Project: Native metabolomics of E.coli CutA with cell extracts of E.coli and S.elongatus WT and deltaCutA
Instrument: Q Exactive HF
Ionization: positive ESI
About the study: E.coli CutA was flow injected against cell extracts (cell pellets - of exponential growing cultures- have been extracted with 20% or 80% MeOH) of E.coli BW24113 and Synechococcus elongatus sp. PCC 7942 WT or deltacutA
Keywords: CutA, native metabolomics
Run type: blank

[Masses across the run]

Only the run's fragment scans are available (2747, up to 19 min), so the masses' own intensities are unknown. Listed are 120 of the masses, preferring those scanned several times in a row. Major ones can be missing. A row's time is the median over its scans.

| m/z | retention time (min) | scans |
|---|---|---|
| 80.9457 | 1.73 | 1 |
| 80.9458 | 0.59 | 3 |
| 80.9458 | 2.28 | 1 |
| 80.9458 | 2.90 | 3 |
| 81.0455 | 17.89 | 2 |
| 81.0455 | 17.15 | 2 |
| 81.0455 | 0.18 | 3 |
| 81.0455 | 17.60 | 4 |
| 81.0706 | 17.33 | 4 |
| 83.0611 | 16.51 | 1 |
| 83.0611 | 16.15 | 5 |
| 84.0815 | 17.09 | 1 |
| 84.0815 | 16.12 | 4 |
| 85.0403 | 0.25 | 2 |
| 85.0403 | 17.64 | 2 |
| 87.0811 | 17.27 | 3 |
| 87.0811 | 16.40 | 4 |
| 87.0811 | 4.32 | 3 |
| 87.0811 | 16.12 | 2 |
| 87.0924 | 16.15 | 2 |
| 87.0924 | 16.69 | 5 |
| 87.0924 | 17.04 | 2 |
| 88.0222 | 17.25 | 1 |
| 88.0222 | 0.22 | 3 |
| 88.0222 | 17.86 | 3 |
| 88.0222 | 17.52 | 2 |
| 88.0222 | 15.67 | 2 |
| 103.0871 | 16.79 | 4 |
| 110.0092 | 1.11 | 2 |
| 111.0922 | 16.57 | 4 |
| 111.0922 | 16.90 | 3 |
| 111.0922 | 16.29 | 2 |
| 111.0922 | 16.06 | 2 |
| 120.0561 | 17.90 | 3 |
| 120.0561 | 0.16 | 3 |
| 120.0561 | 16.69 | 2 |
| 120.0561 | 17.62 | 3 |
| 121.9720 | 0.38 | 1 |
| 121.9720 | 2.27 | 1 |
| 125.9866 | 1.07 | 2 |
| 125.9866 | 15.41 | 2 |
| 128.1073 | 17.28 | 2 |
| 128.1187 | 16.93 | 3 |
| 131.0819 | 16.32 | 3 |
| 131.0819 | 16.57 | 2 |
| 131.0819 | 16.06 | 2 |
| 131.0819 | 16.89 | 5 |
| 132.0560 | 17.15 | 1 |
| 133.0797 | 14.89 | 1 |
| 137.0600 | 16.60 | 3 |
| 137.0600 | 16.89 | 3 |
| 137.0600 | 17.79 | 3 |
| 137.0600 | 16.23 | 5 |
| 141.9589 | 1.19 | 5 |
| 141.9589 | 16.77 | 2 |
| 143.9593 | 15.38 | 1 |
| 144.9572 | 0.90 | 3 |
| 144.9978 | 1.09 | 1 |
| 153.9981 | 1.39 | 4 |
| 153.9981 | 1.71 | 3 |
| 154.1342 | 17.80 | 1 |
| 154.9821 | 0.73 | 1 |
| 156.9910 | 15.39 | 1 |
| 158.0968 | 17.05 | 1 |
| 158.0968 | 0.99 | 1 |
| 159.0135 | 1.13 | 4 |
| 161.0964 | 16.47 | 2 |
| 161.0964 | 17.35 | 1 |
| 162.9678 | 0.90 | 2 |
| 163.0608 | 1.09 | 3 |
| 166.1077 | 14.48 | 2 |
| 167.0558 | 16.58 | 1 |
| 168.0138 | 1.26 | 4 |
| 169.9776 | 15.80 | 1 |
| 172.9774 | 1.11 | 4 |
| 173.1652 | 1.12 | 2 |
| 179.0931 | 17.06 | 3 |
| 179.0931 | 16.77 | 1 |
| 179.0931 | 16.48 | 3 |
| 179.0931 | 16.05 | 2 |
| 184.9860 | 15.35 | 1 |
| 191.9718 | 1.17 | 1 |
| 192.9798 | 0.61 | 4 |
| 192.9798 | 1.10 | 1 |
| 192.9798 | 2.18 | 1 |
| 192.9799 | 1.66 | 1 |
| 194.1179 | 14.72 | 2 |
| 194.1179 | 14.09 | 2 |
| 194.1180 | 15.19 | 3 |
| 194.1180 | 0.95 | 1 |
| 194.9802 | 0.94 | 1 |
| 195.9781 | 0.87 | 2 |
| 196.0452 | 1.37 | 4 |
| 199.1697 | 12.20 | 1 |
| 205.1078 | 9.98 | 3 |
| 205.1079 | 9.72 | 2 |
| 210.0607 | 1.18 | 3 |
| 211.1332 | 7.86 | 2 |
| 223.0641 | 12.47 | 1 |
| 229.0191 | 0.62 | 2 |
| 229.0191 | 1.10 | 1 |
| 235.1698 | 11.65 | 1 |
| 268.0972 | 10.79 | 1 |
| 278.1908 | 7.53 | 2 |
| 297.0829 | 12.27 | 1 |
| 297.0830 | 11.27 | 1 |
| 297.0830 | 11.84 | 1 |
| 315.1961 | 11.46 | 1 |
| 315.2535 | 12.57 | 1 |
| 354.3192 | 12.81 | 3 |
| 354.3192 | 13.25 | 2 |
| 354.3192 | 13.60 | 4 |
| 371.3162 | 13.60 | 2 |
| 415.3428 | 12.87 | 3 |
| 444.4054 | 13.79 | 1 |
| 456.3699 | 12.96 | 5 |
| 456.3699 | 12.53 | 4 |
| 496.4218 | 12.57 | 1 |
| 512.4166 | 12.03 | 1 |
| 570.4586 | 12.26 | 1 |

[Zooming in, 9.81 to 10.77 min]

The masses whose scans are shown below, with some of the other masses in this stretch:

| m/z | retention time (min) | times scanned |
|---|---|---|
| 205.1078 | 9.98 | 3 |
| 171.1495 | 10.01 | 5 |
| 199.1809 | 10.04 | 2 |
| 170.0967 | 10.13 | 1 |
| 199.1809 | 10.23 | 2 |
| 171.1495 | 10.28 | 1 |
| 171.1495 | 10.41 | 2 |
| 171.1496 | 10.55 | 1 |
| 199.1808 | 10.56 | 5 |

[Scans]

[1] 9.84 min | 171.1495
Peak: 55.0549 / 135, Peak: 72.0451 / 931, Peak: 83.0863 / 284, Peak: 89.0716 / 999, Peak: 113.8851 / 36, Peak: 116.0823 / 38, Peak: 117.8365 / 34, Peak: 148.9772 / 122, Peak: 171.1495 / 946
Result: Likely formula C9H18N2O ([M+H]+, ion C9H19N2O+).
Chance of each structure for C9H18N2O [M+H]+: 3-Cyclohexyl-1,1-dimethylurea, CN(C)C(=O)NC1CCCCC1: 0.28 | something else: 0.72

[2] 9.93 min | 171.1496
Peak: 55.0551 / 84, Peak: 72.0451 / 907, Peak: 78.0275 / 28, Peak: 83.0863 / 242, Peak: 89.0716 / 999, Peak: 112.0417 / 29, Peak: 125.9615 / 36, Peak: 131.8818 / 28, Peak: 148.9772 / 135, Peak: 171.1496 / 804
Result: Peaks explained: 89.0716 C3H9N2O+, 72.0451 C3H6NO+. Likely formula C9H18N2O ([M+H]+, ion C9H19N2O+).
Chance of each structure for C9H18N2O [M+H]+: 3-Cyclohexyl-1,1-dimethylurea, CN(C)C(=O)NC1CCCCC1: 0.28 | something else: 0.72

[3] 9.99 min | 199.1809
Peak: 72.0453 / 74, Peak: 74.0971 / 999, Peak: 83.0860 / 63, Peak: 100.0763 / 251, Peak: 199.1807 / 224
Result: Likely formula C11H22N2O ([M+H]+, ion C11H23N2O+).
Chance of each structure for C11H22N2O [M+H]+: 3-cyclohexyl-1,1-diethylurea, CCN(CC)C(=O)NC1CCCCC1: 0.20 | something else: 0.80

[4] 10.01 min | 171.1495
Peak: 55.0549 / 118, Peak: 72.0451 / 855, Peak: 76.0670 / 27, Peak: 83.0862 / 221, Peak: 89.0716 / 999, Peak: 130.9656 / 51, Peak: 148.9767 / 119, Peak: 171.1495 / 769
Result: Likely formula C9H18N2O ([M+H]+, ion C9H19N2O+).
Chance of each structure for C9H18N2O [M+H]+: 3-Cyclohexyl-1,1-dimethylurea, CN(C)C(=O)NC1CCCCC1: 0.28 | something else: 0.72

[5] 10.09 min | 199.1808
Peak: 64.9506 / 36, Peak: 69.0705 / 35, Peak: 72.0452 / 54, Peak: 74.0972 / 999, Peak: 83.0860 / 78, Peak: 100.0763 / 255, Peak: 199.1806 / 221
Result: Likely formula C11H22N2O ([M+H]+, ion C11H23N2O+).
Chance of each structure for C11H22N2O [M+H]+: 3-cyclohexyl-1,1-diethylurea, CCN(CC)C(=O)NC1CCCCC1: 0.20 | something else: 0.80

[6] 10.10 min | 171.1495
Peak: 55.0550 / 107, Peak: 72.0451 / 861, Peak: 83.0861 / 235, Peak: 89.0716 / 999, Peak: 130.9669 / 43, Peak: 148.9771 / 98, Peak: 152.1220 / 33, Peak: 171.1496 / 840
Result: Fragments: 89.0716 C3H9N2O+, 83.0861 C6H11+, 72.0451 C3H6NO+, 55.0550 C4H7+. Likely formula C9H18N2O ([M+H]+, ion C9H19N2O+).
Chance of each structure for C9H18N2O [M+H]+: 3-Cyclohexyl-1,1-dimethylurea, CN(C)C(=O)NC1CCCCC1: 0.28 | something else: 0.72

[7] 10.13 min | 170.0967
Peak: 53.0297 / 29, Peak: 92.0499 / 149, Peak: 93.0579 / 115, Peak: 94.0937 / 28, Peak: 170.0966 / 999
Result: Ion formula C12H12N+; adduct and structure open.

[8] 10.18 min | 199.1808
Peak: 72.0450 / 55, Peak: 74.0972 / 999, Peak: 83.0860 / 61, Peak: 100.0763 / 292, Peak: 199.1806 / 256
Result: Assigned ions: 100.0763 C5H10NO+, 83.0860 C6H11+, 74.0972 C4H12N+. Likely formula C11H22N2O ([M+H]+, ion C11H23N2O+). Class: Organic carbonic acids and derivatives.
Chance of each structure for C11H22N2O [M+H]+: 3-cyclohexyl-1,1-diethylurea, CCN(CC)C(=O)NC1CCCCC1: 0.20 | something else: 0.80

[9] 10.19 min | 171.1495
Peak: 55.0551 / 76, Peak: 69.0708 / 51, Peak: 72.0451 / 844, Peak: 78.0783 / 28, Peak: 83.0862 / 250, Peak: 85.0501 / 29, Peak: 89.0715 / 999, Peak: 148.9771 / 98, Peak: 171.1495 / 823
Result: Assigned product ions: 89.0715 C3H9N2O+, 83.0862 C6H11+, 72.0451 C3H6NO+, 55.0551 C4H7+. Likely formula C9H18N2O ([M+H]+, ion C9H19N2O+).
Chance of each structure for C9H18N2O [M+H]+: 3-Cyclohexyl-1,1-dimethylurea, CN(C)C(=O)NC1CCCCC1: 0.28 | something else: 0.72

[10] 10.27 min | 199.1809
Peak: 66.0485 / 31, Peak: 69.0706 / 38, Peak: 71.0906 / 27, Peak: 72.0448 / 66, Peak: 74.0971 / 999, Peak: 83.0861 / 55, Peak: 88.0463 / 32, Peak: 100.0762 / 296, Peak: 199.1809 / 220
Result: Assigned product ions: 100.0762 C5H10NO+, 83.0861 C6H11+, 74.0971 C4H12N+, 72.0448 C3H6NO+. Likely formula C11H22N2O ([M+H]+, ion C11H23N2O+). Class: Organic carbonic acids and derivatives.
Chance of each structure for C11H22N2O [M+H]+: 3-cyclohexyl-1,1-diethylurea, CCN(CC)C(=O)NC1CCCCC1: 0.20 | something else: 0.80

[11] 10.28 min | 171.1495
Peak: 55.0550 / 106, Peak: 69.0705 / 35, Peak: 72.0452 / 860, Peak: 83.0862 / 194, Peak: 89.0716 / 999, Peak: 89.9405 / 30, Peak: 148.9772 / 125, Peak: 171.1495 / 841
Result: Likely formula C9H18N2O ([M+H]+, ion C9H19N2O+).
Chance of each structure for C9H18N2O [M+H]+: 3-Cyclohexyl-1,1-dimethylurea, CN(C)C(=O)NC1CCCCC1: 0.28 | something else: 0.72

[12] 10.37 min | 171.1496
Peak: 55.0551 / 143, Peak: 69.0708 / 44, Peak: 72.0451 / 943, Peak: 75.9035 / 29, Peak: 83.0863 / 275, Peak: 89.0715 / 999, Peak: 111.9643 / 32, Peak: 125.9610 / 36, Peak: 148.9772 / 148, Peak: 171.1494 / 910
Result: Fragment formulas: 89.0715 C3H9N2O+, 83.0863 C6H11+, 72.0451 C3H6NO+, 69.0708 C5H9+, 55.0551 C4H7+. Likely formula C9H18N2O ([M+H]+, ion C9H19N2O+).
Chance of each structure for C9H18N2O [M+H]+: 3-Cyclohexyl-1,1-dimethylurea, CN(C)C(=O)NC1CCCCC1: 0.28 | something else: 0.72

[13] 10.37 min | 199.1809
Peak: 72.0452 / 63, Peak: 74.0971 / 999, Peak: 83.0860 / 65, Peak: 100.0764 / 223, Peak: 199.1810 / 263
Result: Likely formula C11H22N2O ([M+H]+, ion C11H23N2O+).
Chance of each structure for C11H22N2O [M+H]+: 3-cyclohexyl-1,1-diethylurea, CCN(CC)C(=O)NC1CCCCC1: 0.20 | something else: 0.80

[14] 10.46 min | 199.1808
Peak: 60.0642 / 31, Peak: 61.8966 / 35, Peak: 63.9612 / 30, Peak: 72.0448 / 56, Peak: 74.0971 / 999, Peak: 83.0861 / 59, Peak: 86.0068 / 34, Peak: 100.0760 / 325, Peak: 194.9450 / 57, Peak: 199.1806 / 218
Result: Assigned product ions: 100.0760 C5H10NO+, 83.0861 C6H11+, 74.0971 C4H12N+. Likely formula C11H22N2O ([M+H]+, ion C11H23N2O+). Class: Organic carbonic acids and derivatives.
Chance of each structure for C11H22N2O [M+H]+: 3-cyclohexyl-1,1-diethylurea, CCN(CC)C(=O)NC1CCCCC1: 0.20 | something else: 0.80

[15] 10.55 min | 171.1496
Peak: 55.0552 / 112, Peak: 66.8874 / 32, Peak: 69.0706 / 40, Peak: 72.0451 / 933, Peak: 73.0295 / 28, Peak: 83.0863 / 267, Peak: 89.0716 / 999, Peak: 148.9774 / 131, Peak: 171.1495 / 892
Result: Likely formula C9H18N2O ([M+H]+, ion C9H19N2O+).
Chance of each structure for C9H18N2O [M+H]+: 3-Cyclohexyl-1,1-dimethylurea, CN(C)C(=O)NC1CCCCC1: 0.28 | something else: 0.72

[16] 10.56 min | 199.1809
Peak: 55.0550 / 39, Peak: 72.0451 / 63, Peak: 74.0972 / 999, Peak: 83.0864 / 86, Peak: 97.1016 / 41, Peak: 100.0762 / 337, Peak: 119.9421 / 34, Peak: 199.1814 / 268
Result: Likely formula C11H22N2O ([M+H]+, ion C11H23N2O+).
Chance of each structure for C11H22N2O [M+H]+: 3-cyclohexyl-1,1-diethylurea, CCN(CC)C(=O)NC1CCCCC1: 0.20 | something else: 0.80

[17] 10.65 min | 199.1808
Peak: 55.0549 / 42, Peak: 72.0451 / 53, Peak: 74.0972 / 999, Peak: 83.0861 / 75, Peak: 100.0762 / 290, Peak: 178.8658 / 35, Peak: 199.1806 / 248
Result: Fragment formulas: 100.0762 C5H10NO+, 83.0861 C6H11+, 74.0972 C4H12N+, 72.0451 C3H6NO+, 55.0549 C4H7+. Likely formula C11H22N2O ([M+H]+, ion C11H23N2O+). Class: Organic carbonic acids and derivatives.
Chance of each structure for C11H22N2O [M+H]+: 3-cyclohexyl-1,1-diethylurea, CCN(CC)C(=O)NC1CCCCC1: 0.20 | something else: 0.80

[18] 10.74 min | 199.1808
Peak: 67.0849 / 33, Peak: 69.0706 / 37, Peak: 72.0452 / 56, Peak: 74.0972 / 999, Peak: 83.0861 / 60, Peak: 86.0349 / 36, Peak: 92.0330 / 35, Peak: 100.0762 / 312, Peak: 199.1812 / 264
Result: Likely formula C11H22N2O ([M+H]+, ion C11H23N2O+).
Chance of each structure for C11H22N2O [M+H]+: 3-cyclohexyl-1,1-diethylurea, CCN(CC)C(=O)NC1CCCCC1: 0.20 | something else: 0.80

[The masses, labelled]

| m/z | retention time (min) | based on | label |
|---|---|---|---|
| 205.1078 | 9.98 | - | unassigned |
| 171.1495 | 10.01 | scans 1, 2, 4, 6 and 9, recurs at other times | probably C9H18N2O [M+H]+ (perhaps background, or a peak's tail) |
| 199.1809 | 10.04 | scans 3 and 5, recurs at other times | probably C11H22N2O [M+H]+ (perhaps background, or a peak's tail) |
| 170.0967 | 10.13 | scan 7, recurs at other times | C12H12N+ (perhaps background, or a peak's tail) |
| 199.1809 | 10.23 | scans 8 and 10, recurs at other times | probably C11H22N2O [M+H]+ (perhaps background, or a peak's tail) |
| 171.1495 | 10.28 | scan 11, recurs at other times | probably C9H18N2O [M+H]+ (perhaps background, or a peak's tail) |
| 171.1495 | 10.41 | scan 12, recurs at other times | probably C9H18N2O [M+H]+ (perhaps background, or a peak's tail) |
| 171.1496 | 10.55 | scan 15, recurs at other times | probably C9H18N2O [M+H]+ (perhaps background, or a peak's tail) |
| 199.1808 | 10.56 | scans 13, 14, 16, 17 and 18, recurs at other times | probably C11H22N2O [M+H]+ (perhaps background, or a peak's tail) |